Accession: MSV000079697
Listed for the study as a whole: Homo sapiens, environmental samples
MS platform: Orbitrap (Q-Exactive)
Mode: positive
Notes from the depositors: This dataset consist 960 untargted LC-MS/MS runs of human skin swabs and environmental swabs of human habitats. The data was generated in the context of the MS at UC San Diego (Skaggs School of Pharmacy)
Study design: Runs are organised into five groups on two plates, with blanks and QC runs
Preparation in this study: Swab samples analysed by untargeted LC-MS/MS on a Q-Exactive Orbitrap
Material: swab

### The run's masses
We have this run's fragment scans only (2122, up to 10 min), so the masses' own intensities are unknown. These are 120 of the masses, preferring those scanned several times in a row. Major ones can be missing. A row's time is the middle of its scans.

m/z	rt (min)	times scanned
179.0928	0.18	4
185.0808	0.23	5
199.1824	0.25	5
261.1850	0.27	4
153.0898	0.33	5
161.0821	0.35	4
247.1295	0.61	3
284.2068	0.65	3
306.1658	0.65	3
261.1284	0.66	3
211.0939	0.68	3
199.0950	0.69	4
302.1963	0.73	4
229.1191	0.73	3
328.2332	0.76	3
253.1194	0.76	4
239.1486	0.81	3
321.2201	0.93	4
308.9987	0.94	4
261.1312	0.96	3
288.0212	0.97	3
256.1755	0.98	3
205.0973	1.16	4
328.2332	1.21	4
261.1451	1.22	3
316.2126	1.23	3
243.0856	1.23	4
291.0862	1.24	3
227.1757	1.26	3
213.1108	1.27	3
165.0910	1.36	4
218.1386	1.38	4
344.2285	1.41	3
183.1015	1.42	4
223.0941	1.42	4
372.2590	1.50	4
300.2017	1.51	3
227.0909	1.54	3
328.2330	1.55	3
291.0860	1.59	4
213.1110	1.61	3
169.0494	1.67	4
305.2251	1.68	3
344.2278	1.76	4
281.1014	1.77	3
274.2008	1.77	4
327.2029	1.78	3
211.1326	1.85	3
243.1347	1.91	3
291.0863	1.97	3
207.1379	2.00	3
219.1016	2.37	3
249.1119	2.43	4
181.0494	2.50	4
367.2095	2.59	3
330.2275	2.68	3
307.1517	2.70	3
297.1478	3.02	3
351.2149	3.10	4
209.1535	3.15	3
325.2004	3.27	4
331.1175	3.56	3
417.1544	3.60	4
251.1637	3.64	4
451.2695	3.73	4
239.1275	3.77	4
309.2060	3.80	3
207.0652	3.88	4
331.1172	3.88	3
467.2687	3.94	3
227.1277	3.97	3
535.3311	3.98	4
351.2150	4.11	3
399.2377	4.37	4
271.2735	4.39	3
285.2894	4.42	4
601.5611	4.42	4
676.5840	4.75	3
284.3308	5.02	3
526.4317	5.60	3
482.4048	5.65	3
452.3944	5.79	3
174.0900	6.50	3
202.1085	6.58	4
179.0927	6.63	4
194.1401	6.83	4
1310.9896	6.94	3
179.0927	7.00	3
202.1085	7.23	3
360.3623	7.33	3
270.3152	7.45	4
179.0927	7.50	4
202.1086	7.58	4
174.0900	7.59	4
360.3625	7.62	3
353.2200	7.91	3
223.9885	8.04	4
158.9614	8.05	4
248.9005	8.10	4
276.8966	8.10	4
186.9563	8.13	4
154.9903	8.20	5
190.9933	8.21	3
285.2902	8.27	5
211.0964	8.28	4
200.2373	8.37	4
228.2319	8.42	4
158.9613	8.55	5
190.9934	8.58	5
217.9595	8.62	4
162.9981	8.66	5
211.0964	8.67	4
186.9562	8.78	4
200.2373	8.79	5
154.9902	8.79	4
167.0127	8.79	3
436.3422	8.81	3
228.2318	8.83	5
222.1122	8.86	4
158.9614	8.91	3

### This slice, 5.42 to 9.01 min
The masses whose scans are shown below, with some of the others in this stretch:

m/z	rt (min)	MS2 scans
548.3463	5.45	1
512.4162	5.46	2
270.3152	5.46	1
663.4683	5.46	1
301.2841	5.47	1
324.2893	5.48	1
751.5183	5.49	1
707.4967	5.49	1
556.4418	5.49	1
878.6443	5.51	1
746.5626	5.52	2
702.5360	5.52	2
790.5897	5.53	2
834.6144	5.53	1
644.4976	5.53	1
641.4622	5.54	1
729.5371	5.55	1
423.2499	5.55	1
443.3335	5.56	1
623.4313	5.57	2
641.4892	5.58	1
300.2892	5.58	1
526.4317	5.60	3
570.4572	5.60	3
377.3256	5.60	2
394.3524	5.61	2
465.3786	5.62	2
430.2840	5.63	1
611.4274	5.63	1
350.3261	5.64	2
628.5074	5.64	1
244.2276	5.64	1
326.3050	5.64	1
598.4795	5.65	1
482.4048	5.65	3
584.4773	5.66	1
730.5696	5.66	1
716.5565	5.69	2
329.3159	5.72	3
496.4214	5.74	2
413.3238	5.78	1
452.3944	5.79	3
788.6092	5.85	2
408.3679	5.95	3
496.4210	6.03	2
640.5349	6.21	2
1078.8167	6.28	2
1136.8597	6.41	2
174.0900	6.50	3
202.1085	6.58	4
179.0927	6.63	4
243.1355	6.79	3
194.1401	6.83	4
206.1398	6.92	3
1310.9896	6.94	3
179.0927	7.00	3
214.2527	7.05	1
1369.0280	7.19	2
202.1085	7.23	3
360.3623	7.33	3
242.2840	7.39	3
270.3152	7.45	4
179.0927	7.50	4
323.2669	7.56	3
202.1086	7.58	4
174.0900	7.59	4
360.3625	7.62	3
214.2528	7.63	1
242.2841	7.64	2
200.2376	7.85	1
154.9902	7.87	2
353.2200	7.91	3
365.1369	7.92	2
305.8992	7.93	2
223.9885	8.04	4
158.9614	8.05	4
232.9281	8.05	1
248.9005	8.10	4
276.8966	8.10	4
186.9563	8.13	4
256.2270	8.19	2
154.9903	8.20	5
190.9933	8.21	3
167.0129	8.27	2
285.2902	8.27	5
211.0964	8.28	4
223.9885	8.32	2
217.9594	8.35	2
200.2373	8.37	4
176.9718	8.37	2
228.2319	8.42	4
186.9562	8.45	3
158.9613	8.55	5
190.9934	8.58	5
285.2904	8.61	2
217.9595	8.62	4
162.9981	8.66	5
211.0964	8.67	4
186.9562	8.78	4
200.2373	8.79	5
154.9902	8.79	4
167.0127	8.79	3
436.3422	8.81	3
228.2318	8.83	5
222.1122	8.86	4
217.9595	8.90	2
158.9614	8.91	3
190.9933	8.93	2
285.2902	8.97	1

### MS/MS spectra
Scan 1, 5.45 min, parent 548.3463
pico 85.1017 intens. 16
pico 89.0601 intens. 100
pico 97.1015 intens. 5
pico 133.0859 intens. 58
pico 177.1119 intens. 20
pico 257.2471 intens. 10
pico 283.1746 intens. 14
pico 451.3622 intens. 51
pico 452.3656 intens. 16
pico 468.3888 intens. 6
[M+NH4]+ of C24H50O10S; a weak lead is CCCCCCCCCCCCOCCOCCOCCOCCOCCOCCOS(=O)(=O)O or something close to it. Likely class: Organic sulfuric acids and derivatives.
Peak assignments:
m/z 85.1017 C6H13+
m/z 89.0601 C4H9O2+
m/z 97.1015 C7H13+
m/z 133.0859 C6H13O3+
m/z 177.1119 C8H17O4+
m/z 257.2471 C16H33O2+
m/z 283.1746 C12H27O7+
m/z 451.3622 C24H51O7+ loss of H3NO3S

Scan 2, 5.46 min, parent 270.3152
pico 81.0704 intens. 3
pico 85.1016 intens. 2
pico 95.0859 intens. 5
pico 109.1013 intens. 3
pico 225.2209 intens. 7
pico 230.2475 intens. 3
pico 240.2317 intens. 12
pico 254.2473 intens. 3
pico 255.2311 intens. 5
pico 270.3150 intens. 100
Best ion formula, uncertain: C18H40N+. This spectrum alone may not be enough to confirm it.

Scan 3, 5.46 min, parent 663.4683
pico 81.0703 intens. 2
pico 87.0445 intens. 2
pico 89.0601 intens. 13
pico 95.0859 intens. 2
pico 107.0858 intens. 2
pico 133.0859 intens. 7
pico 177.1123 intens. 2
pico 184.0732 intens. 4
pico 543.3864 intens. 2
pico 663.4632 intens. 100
[M+Na]+ of C33H68O11; a weak lead is C13-Alcohol-10-ethoxylate, CCCCCCCCCCCCCOCCOCCOCCOCCOCCOCCOCCOCCOCCOCCO or something close to it. This ion alone may not settle the call.
Peak assignments:
m/z 81.0703 C6H9+
m/z 87.0445 C4H7O2+
m/z 89.0601 C4H9O2+
m/z 95.0859 C7H11+
m/z 107.0858 C8H11+
m/z 133.0859 C6H13O3+
m/z 177.1123 C8H17O4+
m/z 543.3864 C28H56NaO8+ loss of C5H12O3
m/z 663.4632 C33H68NaO11+ (precursor)

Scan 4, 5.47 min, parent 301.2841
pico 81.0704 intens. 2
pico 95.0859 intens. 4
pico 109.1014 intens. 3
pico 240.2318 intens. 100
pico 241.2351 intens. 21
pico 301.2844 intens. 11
[M+H]+ of C17H36N2O2; probably lauramidopropyl dimethylamine oxide, CCCCCCCCCCCC(=O)NCCC[N+](C)(C)[O-] or a near isomer. Likely class: Fatty Acyls.
Peak assignments:
m/z 240.2318 C15H30NO+ loss of C2H7NO
m/z 301.2844 C17H37N2O2+ (precursor)

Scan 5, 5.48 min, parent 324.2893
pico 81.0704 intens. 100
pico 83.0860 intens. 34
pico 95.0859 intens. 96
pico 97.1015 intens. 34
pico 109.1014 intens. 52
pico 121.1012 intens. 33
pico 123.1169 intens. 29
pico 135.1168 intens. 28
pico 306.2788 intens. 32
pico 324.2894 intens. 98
C20H38NO2+; most likely C20H37NO2 as [M+H]+. No structure assigned.
Peak assignments:
m/z 81.0704 C6H9+
m/z 83.0860 C6H11+
m/z 95.0859 C7H11+
m/z 97.1015 C7H13+
m/z 109.1014 C8H13+
m/z 121.1012 C9H13+
m/z 123.1169 C9H15+
m/z 135.1168 C10H15+ loss of C10H23NO2
m/z 306.2788 C20H36NO+ loss of H2O
m/z 324.2894 C20H38NO2+ (precursor)

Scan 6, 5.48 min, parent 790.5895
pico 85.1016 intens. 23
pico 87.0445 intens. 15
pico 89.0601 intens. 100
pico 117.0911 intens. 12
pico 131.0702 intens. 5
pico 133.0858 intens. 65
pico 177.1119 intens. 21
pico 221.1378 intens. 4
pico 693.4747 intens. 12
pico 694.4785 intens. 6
C39H84NO14+; most likely C39H80O14 as [M+NH4]+. No structure assigned.
Candidates for C39H80O14 [M+NH4]+, with the chance of each:
45% CCCCCCCCCCCCCOCCOCCOCCOCCOCCOCCOCCOCCOCCOCCOCCOCCOCCO
5% CC(C)CCCCCCCCCCOCCOCCOCCOCCOCCOCCOCCOCCOCCOCCOCCOCCOCCO
50% other
Peak assignments:
m/z 85.1016 C6H13+
m/z 87.0445 C4H7O2+
m/z 89.0601 C4H9O2+
m/z 117.0911 C6H13O2+
m/z 131.0702 C6H11O3+
m/z 133.0858 C6H13O3+
m/z 177.1119 C8H17O4+
m/z 221.1378 C10H21O5+

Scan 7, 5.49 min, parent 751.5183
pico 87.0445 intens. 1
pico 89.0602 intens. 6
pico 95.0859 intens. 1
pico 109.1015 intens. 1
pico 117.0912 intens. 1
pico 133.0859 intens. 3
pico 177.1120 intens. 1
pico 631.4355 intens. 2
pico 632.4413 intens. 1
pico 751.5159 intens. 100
C37H76NaO13+; most likely C37H76O13 as [M+Na]+. No structure assigned. This ion alone may not settle the call.
Peak assignments:
m/z 87.0445 C4H7O2+
m/z 89.0602 C4H9O2+
m/z 95.0859 C7H11+
m/z 109.1015 C8H13+
m/z 117.0912 C6H13O2+
m/z 133.0859 C6H13O3+
m/z 177.1120 C8H17O4+
m/z 751.5159 C37H76NaO13+ (precursor)

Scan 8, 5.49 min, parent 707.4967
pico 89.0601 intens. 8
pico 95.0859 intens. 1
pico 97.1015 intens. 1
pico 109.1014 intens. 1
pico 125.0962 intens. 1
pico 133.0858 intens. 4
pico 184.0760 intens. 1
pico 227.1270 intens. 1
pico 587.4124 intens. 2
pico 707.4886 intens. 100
Fragments with one fitting formula: 133.0858 C6H13O3+, 109.1014 C8H13+, 97.1015 C7H13+, 95.0859 C7H11+, 89.0601 C4H9O2+. Possible markers: 133.0858 (polyethylene glycol unit), 89.0601 (polyethylene glycol unit). Formula candidates: C36H72N2O9P+, score 0.17.

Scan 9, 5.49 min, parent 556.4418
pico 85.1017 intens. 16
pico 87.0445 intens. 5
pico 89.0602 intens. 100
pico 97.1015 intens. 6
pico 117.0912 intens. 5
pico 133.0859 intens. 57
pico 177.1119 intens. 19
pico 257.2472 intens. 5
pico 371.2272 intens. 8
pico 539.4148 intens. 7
[M+NH4]+ of C28H58O9; a weak lead is Octaethylene glycol monododecyl ether, CCCCCCCCCCCCOCCOCCOCCOCCOCCOCCOCCOCCO or something close to it. Likely class: Organooxygen compounds.
Peak assignments:
m/z 85.1017 C6H13+
m/z 87.0445 C4H7O2+
m/z 89.0602 C4H9O2+
m/z 97.1015 C7H13+
m/z 117.0912 C6H13O2+
m/z 133.0859 C6H13O3+
m/z 177.1119 C8H17O4+
m/z 257.2472 C16H33O2+
m/z 371.2272 C16H35O9+ loss of C12H27N
m/z 539.4148 C28H59O9+ loss of NH3

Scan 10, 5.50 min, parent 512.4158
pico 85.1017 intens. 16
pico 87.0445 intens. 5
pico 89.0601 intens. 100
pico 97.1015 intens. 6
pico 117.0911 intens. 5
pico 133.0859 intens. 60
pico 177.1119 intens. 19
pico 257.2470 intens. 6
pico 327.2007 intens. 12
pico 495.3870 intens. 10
[M+NH4]+ of C26H54O8; a weak lead is Dodecylheptaglycol, CCCCCCCCCCCCOCCOCCOCCOCCOCCOCCOCCO or something close to it. Likely class: Organooxygen compounds.
Peak assignments:
m/z 85.1017 C6H13+
m/z 87.0445 C4H7O2+
m/z 89.0601 C4H9O2+
m/z 97.1015 C7H13+
m/z 117.0911 C6H13O2+
m/z 133.0859 C6H13O3+
m/z 177.1119 C8H17O4+
m/z 257.2470 C16H33O2+
m/z 327.2007 C14H31O8+ loss of C12H27N
m/z 495.3870 C26H55O8+ loss of NH3

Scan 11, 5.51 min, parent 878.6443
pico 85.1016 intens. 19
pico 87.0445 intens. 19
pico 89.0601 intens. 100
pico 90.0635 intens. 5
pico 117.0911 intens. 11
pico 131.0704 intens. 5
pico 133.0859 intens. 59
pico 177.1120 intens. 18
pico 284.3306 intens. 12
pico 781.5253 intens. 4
C43H92NO16+; most likely C43H88O16 as [M+NH4]+. No structure assigned.
Candidates for C43H88O16 [M+NH4]+, with the chance of each:
36% CCCCCCCCCCCCCOCCOCCOCCOCCOCCOCCOCCOCCOCCOCCOCCOCCOCCOCCOCCO
7% CC(C)CCCCCCCCCCOCCOCCOCCOCCOCCOCCOCCOCCOCCOCCOCCOCCOCCOCCOCCO
57% other
Peak assignments:
m/z 85.1016 C6H13+
m/z 87.0445 C4H7O2+
m/z 89.0601 C4H9O2+
m/z 117.0911 C6H13O2+
m/z 131.0704 C6H11O3+
m/z 133.0859 C6H13O3+
m/z 177.1120 C8H17O4+
m/z 284.3306 C19H42N+

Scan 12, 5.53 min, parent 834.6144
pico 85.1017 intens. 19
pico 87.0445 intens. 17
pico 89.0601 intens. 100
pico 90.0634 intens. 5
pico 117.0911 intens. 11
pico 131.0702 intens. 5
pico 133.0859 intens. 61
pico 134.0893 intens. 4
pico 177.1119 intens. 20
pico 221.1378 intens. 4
[M+NH4]+ of C41H84O15; a weak lead is CCCCCCCCCCCCCOCCOCCOCCOCCOCCOCCOCCOCCOCCOCCOCCOCCOCCOCCO or something close to it. Likely class: Organooxygen compounds.
Candidates for C41H84O15 [M+NH4]+, with the chance of each:
37% CCCCCCCCCCCCCOCCOCCOCCOCCOCCOCCOCCOCCOCCOCCOCCOCCOCCOCCO
5% CC(C)CCCCCCCCCCOCCOCCOCCOCCOCCOCCOCCOCCOCCOCCOCCOCCOCCOCCO
58% other
Peak assignments:
m/z 85.1017 C6H13+
m/z 87.0445 C4H7O2+
m/z 89.0601 C4H9O2+
m/z 117.0911 C6H13O2+
m/z 131.0702 C6H11O3+
m/z 133.0859 C6H13O3+
m/z 177.1119 C8H17O4+

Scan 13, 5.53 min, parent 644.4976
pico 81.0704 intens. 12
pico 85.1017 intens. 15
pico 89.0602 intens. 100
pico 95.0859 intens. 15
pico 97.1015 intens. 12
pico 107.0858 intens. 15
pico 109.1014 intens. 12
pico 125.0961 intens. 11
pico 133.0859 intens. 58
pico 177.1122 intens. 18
Fragments with one fitting formula: 133.0859 C6H13O3+, 109.1014 C8H13+, 107.0858 C8H11+, 97.1015 C7H13+, 95.0859 C7H11+, 89.0602 C4H9O2+, 85.1017 C6H13+, 81.0704 C6H9+. Possible markers: 133.0859 (polyethylene glycol unit), 89.0602 (polyethylene glycol unit).

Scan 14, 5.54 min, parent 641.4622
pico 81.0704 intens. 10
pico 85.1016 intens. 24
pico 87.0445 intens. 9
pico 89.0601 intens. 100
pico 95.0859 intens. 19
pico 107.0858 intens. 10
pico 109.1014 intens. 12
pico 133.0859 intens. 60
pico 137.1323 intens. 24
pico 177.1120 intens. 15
Fragments with one fitting formula: 137.1323 C10H17+, 133.0859 C6H13O3+, 109.1014 C8H13+, 107.0858 C8H11+, 95.0859 C7H11+, 89.0601 C4H9O2+, 87.0445 C4H7O2+, 85.1016 C6H13+, 81.0704 C6H9+. Possible markers: 133.0859 (polyethylene glycol unit), 89.0601 (polyethylene glycol unit).

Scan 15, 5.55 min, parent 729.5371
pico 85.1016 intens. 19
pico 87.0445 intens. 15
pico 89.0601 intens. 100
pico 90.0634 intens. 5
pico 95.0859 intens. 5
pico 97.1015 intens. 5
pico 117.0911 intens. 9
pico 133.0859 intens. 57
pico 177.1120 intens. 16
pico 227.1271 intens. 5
Comes out with scan 7, and the two masses fit one molecule, C37H76O13, as [M+Na]+ there and [M+H]+ here. That would make the ion C37H77O13+.
Candidates for C37H76O13 [M+H]+, with the chance of each:
29% CCCCCCCCCCCCCOCCOCCOCCOCCOCCOCCOCCOCCOCCOCCOCCOCCO
5% CC(C)CCCCCCCCCCOCCOCCOCCOCCOCCOCCOCCOCCOCCOCCOCCOCCO
4% CCCCCCC(CCCCC)COCCOCCOCCOCCOCCOCCOCCOCCOCCOCCOCCOCCO
4% CCCCCCCC(CCCCC)OCCOCCOCCOCCOCCOCCOCCOCCOCCOCCOCCOCCO
58% other
Peak assignments:
m/z 85.1016 C6H13+
m/z 87.0445 C4H7O2+
m/z 89.0601 C4H9O2+
m/z 95.0859 C7H11+
m/z 97.1015 C7H13+
m/z 117.0911 C6H13O2+
m/z 133.0859 C6H13O3+
m/z 177.1120 C8H17O4+
m/z 227.1271 C12H19O4+

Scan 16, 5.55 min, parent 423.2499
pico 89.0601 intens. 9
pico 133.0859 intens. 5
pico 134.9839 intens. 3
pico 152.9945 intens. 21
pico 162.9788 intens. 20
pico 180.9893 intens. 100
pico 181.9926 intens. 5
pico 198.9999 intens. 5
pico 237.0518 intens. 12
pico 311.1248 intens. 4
Likely dibutyl 2-dibutoxyphosphorylbutanedioate, CCCCOC(=O)CC(C(=O)OCCCC)P(=O)(OCCCC)OCCCC (C20H39O7P, [M+H]+).
Candidates for C20H39O7P [M+H]+, with the chance of each:
75% dibutyl 2-dibutoxyphosphorylbutanedioate, CCCCOC(=O)CC(C(=O)OCCCC)P(=O)(OCCCC)OCCCC
25% other
Peak assignments:
m/z 89.0601 C4H9O2+
m/z 133.0859 C6H13O3+
m/z 152.9945 C3H6O5P+
m/z 162.9788 C4H4O5P+
m/z 180.9893 C4H6O6P+
m/z 198.9999 C4H8O7P+
m/z 237.0518 C8H14O6P+ loss of C12H26O

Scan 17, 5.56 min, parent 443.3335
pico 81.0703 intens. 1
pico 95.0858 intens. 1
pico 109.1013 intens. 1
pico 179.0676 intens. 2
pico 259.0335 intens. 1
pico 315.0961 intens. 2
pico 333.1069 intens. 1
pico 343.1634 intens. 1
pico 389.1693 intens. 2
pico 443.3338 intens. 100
The ion is C23H48NaO6+. This ion alone may not settle the call.

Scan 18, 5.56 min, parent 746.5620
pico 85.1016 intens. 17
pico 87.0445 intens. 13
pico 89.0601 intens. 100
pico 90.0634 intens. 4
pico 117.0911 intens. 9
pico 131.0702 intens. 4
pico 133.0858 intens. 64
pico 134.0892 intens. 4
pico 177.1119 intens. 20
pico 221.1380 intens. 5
Comes out with scan 7, and together they fit one molecule, C37H76O13, as [M+Na]+ there and [M+NH4]+ here. [M+NH4]+ of C37H76O13; a weak lead is CCCCCCCCCCCCCOCCOCCOCCOCCOCCOCCOCCOCCOCCOCCOCCOCCO or something close to it.
Candidates for C37H76O13 [M+NH4]+, with the chance of each:
37% CCCCCCCCCCCCCOCCOCCOCCOCCOCCOCCOCCOCCOCCOCCOCCOCCO
4% CC(C)CCCCCCCCCCOCCOCCOCCOCCOCCOCCOCCOCCOCCOCCOCCOCCO
59% other
Peak assignments:
m/z 85.1016 C6H13+
m/z 87.0445 C4H7O2+
m/z 89.0601 C4H9O2+
m/z 117.0911 C6H13O2+
m/z 133.0858 C6H13O3+
m/z 177.1119 C8H17O4+
m/z 221.1380 C10H21O5+

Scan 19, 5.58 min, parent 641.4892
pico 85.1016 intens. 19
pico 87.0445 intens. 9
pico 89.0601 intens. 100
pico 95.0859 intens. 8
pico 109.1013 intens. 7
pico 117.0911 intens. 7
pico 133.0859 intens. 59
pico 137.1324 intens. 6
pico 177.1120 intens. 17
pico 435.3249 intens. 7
Fragments with one fitting formula: 137.1324 C10H17+, 133.0859 C6H13O3+, 117.0911 C6H13O2+, 109.1013 C8H13+, 95.0859 C7H11+, 89.0601 C4H9O2+, 87.0445 C4H7O2+, 85.1016 C6H13+. Possible markers: 133.0859 (polyethylene glycol unit), 89.0601 (polyethylene glycol unit).

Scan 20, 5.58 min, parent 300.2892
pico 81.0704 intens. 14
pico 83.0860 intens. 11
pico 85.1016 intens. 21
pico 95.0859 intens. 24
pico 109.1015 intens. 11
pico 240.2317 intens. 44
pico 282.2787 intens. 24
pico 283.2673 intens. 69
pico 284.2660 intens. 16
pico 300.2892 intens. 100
The ion is C18H38NO2+. Likely class: Organonitrogen compounds.
Peak assignments:
m/z 81.0704 C6H9+
m/z 83.0860 C6H11+
m/z 85.1016 C6H13+
m/z 95.0859 C7H11+
m/z 109.1015 C8H13+
m/z 240.2317 C15H30NO+ loss of C3H8O
m/z 282.2787 C18H36NO+ loss of H2O
m/z 300.2892 C18H38NO2+ (precursor)

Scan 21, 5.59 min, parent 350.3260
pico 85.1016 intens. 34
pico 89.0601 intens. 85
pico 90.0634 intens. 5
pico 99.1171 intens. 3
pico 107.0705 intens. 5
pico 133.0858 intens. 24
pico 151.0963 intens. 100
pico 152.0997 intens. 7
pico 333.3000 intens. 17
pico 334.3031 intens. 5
[M+NH4]+ of C19H40O4; a weak lead is 2-[2-(2-tridecoxyethoxy)ethoxy]ethanol, CCCCCCCCCCCCCOCCOCCOCCO or something close to it. Likely class: Organooxygen compounds.
Peak assignments:
m/z 85.1016 C6H13+
m/z 107.0705 C4H11O3+
m/z 151.0963 C6H15O4+ loss of C13H29N
m/z 333.3000 C19H41O4+ loss of NH3

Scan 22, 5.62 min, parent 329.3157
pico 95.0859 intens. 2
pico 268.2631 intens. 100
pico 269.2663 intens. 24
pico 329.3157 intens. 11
[M+H]+ of C19H40N2O2; probably N,N-dimethyl-3-(tetradecanoylamino)propan-1-amine oxide, CCCCCCCCCCCCCC(=O)NCCC[N+](C)(C)[O-] or a near isomer. Likely class: Fatty Acyls.
Peak assignments:
m/z 268.2631 C17H34NO+ loss of C2H7NO
m/z 329.3157 C19H41N2O2+ (precursor)

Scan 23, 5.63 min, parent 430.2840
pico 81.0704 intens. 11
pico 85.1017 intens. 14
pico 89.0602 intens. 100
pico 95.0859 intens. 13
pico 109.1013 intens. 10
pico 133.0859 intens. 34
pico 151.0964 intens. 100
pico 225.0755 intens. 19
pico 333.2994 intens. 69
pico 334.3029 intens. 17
Fragments with one fitting formula: 133.0859 C6H13O3+, 109.1013 C8H13+, 95.0859 C7H11+, 89.0602 C4H9O2+, 85.1017 C6H13+, 81.0704 C6H9+. Possible markers: 133.0859 (polyethylene glycol unit), 89.0602 (polyethylene glycol unit).

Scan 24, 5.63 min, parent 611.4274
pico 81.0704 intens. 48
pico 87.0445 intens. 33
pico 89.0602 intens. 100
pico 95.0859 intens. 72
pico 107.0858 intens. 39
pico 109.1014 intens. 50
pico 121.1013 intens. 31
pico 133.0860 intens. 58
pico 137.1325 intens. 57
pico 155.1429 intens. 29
Best ion formula, uncertain: C38H59O6+.
Peak assignments:
m/z 81.0704 C6H9+
m/z 87.0445 C4H7O2+
m/z 95.0859 C7H11+
m/z 107.0858 C8H11+
m/z 109.1014 C8H13+
m/z 121.1013 C9H13+
m/z 137.1325 C10H17+
m/z 155.1429 C10H19O+

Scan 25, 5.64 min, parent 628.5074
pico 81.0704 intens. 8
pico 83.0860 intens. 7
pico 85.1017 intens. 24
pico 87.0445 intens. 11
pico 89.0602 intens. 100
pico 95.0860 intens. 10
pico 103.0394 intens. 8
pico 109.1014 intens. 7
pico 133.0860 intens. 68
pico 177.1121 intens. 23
Fragments with one fitting formula: 133.0860 C6H13O3+, 109.1014 C8H13+, 103.0394 C4H7O3+, 95.0860 C7H11+, 89.0602 C4H9O2+, 87.0445 C4H7O2+, 85.1017 C6H13+, 83.0860 C6H11+, 81.0704 C6H9+. Possible markers: 133.0860 (polyethylene glycol unit), 89.0602 (polyethylene glycol unit). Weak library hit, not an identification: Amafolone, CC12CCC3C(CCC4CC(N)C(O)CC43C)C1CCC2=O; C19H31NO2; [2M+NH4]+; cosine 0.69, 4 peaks.

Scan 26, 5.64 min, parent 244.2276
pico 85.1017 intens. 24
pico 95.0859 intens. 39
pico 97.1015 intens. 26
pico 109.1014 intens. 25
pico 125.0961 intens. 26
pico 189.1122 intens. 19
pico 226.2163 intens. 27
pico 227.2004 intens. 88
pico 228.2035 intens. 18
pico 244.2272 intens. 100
[M+H]+ of C14H29NO2; a weak lead is N-lauroylethanolamine, CCCCCCCCCCCC(=O)NCCO or something close to it. Likely class: Organonitrogen compounds.
Peak assignments:
m/z 85.1017 C6H13+ loss of C8H17NO2
m/z 95.0859 C7H11+
m/z 97.1015 C7H13+ loss of C7H17NO2
m/z 109.1014 C8H13+
m/z 226.2163 C14H28NO+ loss of H2O
m/z 227.2004 C14H27O2+ loss of NH3
m/z 244.2272 C14H30NO2+ (precursor)

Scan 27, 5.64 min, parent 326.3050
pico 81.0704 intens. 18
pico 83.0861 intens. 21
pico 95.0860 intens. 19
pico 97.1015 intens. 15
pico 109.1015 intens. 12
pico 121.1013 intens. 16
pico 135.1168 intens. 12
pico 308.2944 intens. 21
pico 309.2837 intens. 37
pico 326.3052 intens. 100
The ion is C20H40NO2+. Likely class: Organonitrogen compounds.
Peak assignments:
m/z 81.0704 C6H9+
m/z 83.0861 C6H11+
m/z 95.0860 C7H11+
m/z 97.1015 C7H13+
m/z 109.1015 C8H13+
m/z 121.1013 C9H13+
m/z 135.1168 C10H15+
m/z 308.2944 C20H38NO+ loss of H2O
m/z 326.3052 C20H40NO2+ (precursor)

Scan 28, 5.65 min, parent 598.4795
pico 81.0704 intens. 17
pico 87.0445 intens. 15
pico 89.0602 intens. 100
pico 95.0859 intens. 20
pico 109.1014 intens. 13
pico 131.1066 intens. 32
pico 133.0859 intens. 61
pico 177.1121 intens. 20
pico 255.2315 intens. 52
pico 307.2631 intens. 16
Fragments with one fitting formula: 133.0859 C6H13O3+, 131.1066 C7H15O2+, 109.1014 C8H13+, 95.0859 C7H11+, 89.0602 C4H9O2+, 87.0445 C4H7O2+, 81.0704 C6H9+. Possible markers: 133.0859 (polyethylene glycol unit), 89.0602 (polyethylene glycol unit).

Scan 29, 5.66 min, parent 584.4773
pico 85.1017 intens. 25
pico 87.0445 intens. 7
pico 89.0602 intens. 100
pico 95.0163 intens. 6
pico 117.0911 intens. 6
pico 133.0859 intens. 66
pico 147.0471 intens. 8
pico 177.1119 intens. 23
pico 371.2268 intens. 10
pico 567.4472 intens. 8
Fragments with one fitting formula: 133.0859 C6H13O3+, 117.0911 C6H13O2+, 89.0602 C4H9O2+, 87.0445 C4H7O2+, 85.1017 C6H13+. Possible markers: 133.0859 (polyethylene glycol unit), 89.0602 (polyethylene glycol unit).

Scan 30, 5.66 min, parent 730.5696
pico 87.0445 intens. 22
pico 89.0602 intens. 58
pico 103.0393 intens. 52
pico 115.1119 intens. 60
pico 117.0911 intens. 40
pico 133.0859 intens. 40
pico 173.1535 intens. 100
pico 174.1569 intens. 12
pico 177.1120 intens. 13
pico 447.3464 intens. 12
C37H80NO12+; most likely C37H76O12 as [M+NH4]+. No structure assigned. A better scan would help confirm this.
Candidates for C37H76O12 [M+NH4]+, with the chance of each:
30% CCCCCCCCCCCCCCCOCCOCCOCCOCCOCCOCCOCCOCCOCCOCCOCCO
70% other
Peak assignments:
m/z 87.0445 C4H7O2+
m/z 89.0602 C4H9O2+
m/z 103.0393 C4H7O3+
m/z 115.1119 C7H15O+
m/z 117.0911 C6H13O2+
m/z 133.0859 C6H13O3+
m/z 173.1535 C10H21O2+
m/z 177.1120 C8H17O4+

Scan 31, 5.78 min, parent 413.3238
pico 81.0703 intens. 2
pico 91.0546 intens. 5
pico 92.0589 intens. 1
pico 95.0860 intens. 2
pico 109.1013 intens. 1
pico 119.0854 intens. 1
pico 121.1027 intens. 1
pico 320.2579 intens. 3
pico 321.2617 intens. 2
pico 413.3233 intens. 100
C22H46NaO5+; most likely C22H46O5 as [M+Na]+. No structure assigned. Likely class: Organooxygen compounds. This ion alone may not settle the call.
Peak assignments:
m/z 81.0703 C6H9+
m/z 91.0546 C7H7+
m/z 95.0860 C7H11+
m/z 109.1013 C8H13+
m/z 119.0854 C9H11+
m/z 413.3233 C22H46NaO5+ (precursor)

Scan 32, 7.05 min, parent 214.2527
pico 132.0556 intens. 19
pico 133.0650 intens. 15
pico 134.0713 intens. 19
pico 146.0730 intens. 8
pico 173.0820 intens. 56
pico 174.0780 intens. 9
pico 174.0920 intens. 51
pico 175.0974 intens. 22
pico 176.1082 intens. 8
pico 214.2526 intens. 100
Best ion formula, uncertain: C14H32N+. Some main peaks are unassigned, so the spectrum may be mixed.

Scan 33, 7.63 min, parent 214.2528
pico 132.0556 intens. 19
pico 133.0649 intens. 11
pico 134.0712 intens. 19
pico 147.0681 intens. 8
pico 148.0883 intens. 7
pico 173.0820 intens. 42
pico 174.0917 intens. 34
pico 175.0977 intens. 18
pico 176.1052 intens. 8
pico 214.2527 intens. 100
Best ion formula, uncertain: C14H32N+. Some main peaks are unassigned, so the spectrum may be mixed.

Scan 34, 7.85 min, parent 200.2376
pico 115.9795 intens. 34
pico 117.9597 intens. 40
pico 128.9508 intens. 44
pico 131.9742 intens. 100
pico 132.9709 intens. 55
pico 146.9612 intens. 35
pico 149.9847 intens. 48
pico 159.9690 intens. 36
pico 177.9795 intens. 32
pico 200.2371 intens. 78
Best ion formula, uncertain: C13H30N+. This spectrum alone may not be enough to confirm it. Some main peaks are unassigned, so the spectrum may be mixed.

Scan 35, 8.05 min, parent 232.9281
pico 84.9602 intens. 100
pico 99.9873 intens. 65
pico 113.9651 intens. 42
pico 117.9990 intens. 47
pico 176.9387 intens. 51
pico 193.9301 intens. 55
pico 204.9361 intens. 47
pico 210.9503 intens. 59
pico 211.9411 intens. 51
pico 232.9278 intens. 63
Likely inorganic or metal-containing ion.

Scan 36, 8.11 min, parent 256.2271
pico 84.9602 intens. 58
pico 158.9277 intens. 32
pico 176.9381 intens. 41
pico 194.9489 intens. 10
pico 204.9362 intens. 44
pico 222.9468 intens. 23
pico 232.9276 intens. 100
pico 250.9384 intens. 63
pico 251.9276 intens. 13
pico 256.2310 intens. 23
The ion is C15H30NO2+. A better scan would help confirm this. Some main peaks are unassigned, so the spectrum may be mixed.

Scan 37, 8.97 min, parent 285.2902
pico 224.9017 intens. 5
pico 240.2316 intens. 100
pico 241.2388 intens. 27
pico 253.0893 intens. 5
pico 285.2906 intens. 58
C17H37N2O+; most likely C17H36N2O as [M+H]+. No structure assigned.
Peak assignments:
m/z 240.2316 C15H30NO+ loss of C2H7N
m/z 285.2906 C17H37N2O+ (precursor)

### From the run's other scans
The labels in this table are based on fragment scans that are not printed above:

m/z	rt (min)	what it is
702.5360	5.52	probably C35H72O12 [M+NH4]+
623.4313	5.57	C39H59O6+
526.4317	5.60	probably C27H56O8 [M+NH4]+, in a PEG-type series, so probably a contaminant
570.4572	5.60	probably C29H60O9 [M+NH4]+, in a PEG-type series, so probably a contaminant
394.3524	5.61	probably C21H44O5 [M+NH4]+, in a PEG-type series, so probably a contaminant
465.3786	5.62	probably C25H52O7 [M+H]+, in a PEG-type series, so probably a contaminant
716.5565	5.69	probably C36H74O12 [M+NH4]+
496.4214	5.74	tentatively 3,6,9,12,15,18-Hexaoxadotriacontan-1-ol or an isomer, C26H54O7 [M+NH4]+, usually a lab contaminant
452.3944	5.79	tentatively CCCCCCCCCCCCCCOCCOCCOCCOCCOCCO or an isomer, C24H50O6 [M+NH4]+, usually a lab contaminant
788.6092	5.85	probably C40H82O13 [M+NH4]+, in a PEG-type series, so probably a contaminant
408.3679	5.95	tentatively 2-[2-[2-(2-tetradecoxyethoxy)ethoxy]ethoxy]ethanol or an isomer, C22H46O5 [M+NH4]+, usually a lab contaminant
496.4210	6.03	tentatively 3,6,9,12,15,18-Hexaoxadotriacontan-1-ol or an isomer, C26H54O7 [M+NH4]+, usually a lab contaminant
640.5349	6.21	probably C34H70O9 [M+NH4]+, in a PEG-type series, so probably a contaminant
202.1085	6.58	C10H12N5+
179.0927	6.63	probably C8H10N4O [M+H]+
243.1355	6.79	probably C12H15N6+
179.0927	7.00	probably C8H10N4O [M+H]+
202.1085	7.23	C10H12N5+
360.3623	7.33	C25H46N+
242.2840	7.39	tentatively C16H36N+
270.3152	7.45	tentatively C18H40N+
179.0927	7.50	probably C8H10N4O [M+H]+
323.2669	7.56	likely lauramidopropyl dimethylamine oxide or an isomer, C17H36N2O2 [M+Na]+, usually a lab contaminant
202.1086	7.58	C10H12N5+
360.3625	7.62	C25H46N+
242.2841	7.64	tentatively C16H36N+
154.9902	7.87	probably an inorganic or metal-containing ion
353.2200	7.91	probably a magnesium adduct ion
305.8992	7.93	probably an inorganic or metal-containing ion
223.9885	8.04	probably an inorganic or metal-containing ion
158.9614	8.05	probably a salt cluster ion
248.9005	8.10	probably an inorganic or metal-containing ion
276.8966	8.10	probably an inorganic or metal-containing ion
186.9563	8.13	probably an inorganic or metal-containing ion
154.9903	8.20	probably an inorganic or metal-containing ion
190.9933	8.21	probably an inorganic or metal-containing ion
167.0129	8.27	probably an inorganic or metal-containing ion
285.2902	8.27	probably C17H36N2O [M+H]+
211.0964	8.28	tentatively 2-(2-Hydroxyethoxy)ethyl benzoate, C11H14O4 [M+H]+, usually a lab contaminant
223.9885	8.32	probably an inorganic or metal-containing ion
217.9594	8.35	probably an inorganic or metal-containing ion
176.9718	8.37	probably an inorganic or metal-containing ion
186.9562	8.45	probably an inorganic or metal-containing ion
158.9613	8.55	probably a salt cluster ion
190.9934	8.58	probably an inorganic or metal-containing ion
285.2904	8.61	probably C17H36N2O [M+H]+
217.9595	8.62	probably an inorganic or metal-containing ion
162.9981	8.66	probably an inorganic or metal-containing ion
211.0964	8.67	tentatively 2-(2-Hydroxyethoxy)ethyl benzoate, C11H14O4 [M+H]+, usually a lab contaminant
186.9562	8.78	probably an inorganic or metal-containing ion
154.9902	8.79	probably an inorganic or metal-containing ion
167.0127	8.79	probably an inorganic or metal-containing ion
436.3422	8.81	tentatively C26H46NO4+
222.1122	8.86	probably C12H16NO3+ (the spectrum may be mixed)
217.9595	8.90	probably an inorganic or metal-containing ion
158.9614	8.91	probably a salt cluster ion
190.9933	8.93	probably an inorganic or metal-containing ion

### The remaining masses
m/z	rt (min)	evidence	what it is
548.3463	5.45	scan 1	tentatively CCCCCCCCCCCCOCCOCCOCCOCCOCCOCCOS(=O)(=O)O or an isomer, C24H50O10S [M+NH4]+, usually a lab contaminant
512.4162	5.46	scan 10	tentatively Dodecylheptaglycol or an isomer, C26H54O8 [M+NH4]+, usually a lab contaminant
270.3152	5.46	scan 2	tentatively C18H40N+
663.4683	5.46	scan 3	tentatively C13-Alcohol-10-ethoxylate or an isomer, C33H68O11 [M+Na]+, usually a lab contaminant
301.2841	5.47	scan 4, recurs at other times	likely lauramidopropyl dimethylamine oxide or an isomer, C17H36N2O2 [M+H]+, usually a lab contaminant (perhaps background, or a peak's tail)
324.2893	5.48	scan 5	probably C20H37NO2 [M+H]+
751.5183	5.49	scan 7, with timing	probably [M+Na]+ of the molecule that gives 746.5626 (C37H76O13), usually a lab contaminant
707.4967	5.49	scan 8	no label
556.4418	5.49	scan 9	tentatively Octaethylene glycol monododecyl ether or an isomer, C28H58O9 [M+NH4]+, usually a lab contaminant
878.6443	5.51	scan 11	probably C43H88O16 [M+NH4]+
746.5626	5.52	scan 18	tentatively CCCCCCCCCCCCCOCCOCCOCCOCCOCCOCCOCCOCCOCCOCCOCCOCCO or an isomer, C37H76O13 [M+NH4]+, usually a lab contaminant
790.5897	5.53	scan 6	probably C39H80O14 [M+NH4]+
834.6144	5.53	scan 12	tentatively CCCCCCCCCCCCCOCCOCCOCCOCCOCCOCCOCCOCCOCCOCCOCCOCCOCCOCCO or an isomer, C41H84O15 [M+NH4]+, usually a lab contaminant
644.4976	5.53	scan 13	no label
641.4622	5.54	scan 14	no label
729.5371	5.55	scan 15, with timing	probably [M+H]+ of the molecule that gives 746.5626 (C37H76O13), usually a lab contaminant
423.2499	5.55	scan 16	likely dibutyl 2-dibutoxyphosphorylbutanedioate, C20H39O7P [M+H]+, usually a lab contaminant
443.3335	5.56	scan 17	probably C23H48NaO6+
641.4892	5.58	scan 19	no label
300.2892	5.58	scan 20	C18H38NO2+
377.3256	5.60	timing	probably [M+H]+ of the molecule that gives 394.3524 (C21H44O5), in a PEG-type series, so probably a contaminant
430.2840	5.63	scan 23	no label
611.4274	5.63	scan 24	tentatively C38H59O6+
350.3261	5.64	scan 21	tentatively 2-[2-(2-tridecoxyethoxy)ethoxy]ethanol or an isomer, C19H40O4 [M+NH4]+, usually a lab contaminant
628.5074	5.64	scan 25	no label
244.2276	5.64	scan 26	tentatively N-lauroylethanolamine or an isomer, C14H29NO2 [M+H]+
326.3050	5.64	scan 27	C20H40NO2+
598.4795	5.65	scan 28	no label
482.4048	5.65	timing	probably [M+NH4]+ of the molecule that gives 465.3786 (C25H52O7), in a PEG-type series, so probably a contaminant
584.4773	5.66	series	probably a PEG-type polymer or detergent, one of a series with steps of C2H4O
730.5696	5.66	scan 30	probably C37H76O12 [M+NH4]+
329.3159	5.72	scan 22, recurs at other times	likely N,N-dimethyl-3-(tetradecanoylamino)propan-1-amine oxide or an isomer, C19H40N2O2 [M+H]+, usually a lab contaminant (perhaps background, or a peak's tail)
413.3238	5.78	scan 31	probably C22H46O5 [M+Na]+
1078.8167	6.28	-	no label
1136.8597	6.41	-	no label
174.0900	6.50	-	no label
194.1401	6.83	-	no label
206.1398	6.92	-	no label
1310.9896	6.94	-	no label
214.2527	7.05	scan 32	tentatively C14H32N+ (the spectrum may be mixed)
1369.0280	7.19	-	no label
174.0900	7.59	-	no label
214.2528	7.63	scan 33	tentatively C14H32N+ (the spectrum may be mixed)
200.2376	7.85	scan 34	tentatively C13H30N+ (the spectrum may be mixed)
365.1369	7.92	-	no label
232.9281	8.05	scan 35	probably an inorganic or metal-containing ion
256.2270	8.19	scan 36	probably C15H30NO2+ (the spectrum may be mixed)
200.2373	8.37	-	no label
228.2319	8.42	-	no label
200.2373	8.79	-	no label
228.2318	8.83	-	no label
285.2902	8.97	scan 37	probably C17H36N2O [M+H]+

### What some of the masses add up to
- At 5.52 min, 3 masses probably come from one molecule, tentatively CCCCCCCCCCCCCOCCOCCOCCOCCOCCOCCOCCOCCOCCOCCOCCOCCO or an isomer (C37H76O13), usually a lab contaminant: 746.5626 [M+NH4]+, 729.5371 [M+H]+ and 751.5183 [M+Na]+.
- At 5.61 min, 2 masses probably come from one molecule, C21H44O5, in a PEG-type series, so probably a contaminant: 394.3524 [M+NH4]+ and 377.3256 [M+H]+.
- At 5.62 min, 2 masses probably come from one molecule, C25H52O7, in a PEG-type series, so probably a contaminant: 465.3786 [M+H]+ and 482.4048 [M+NH4]+.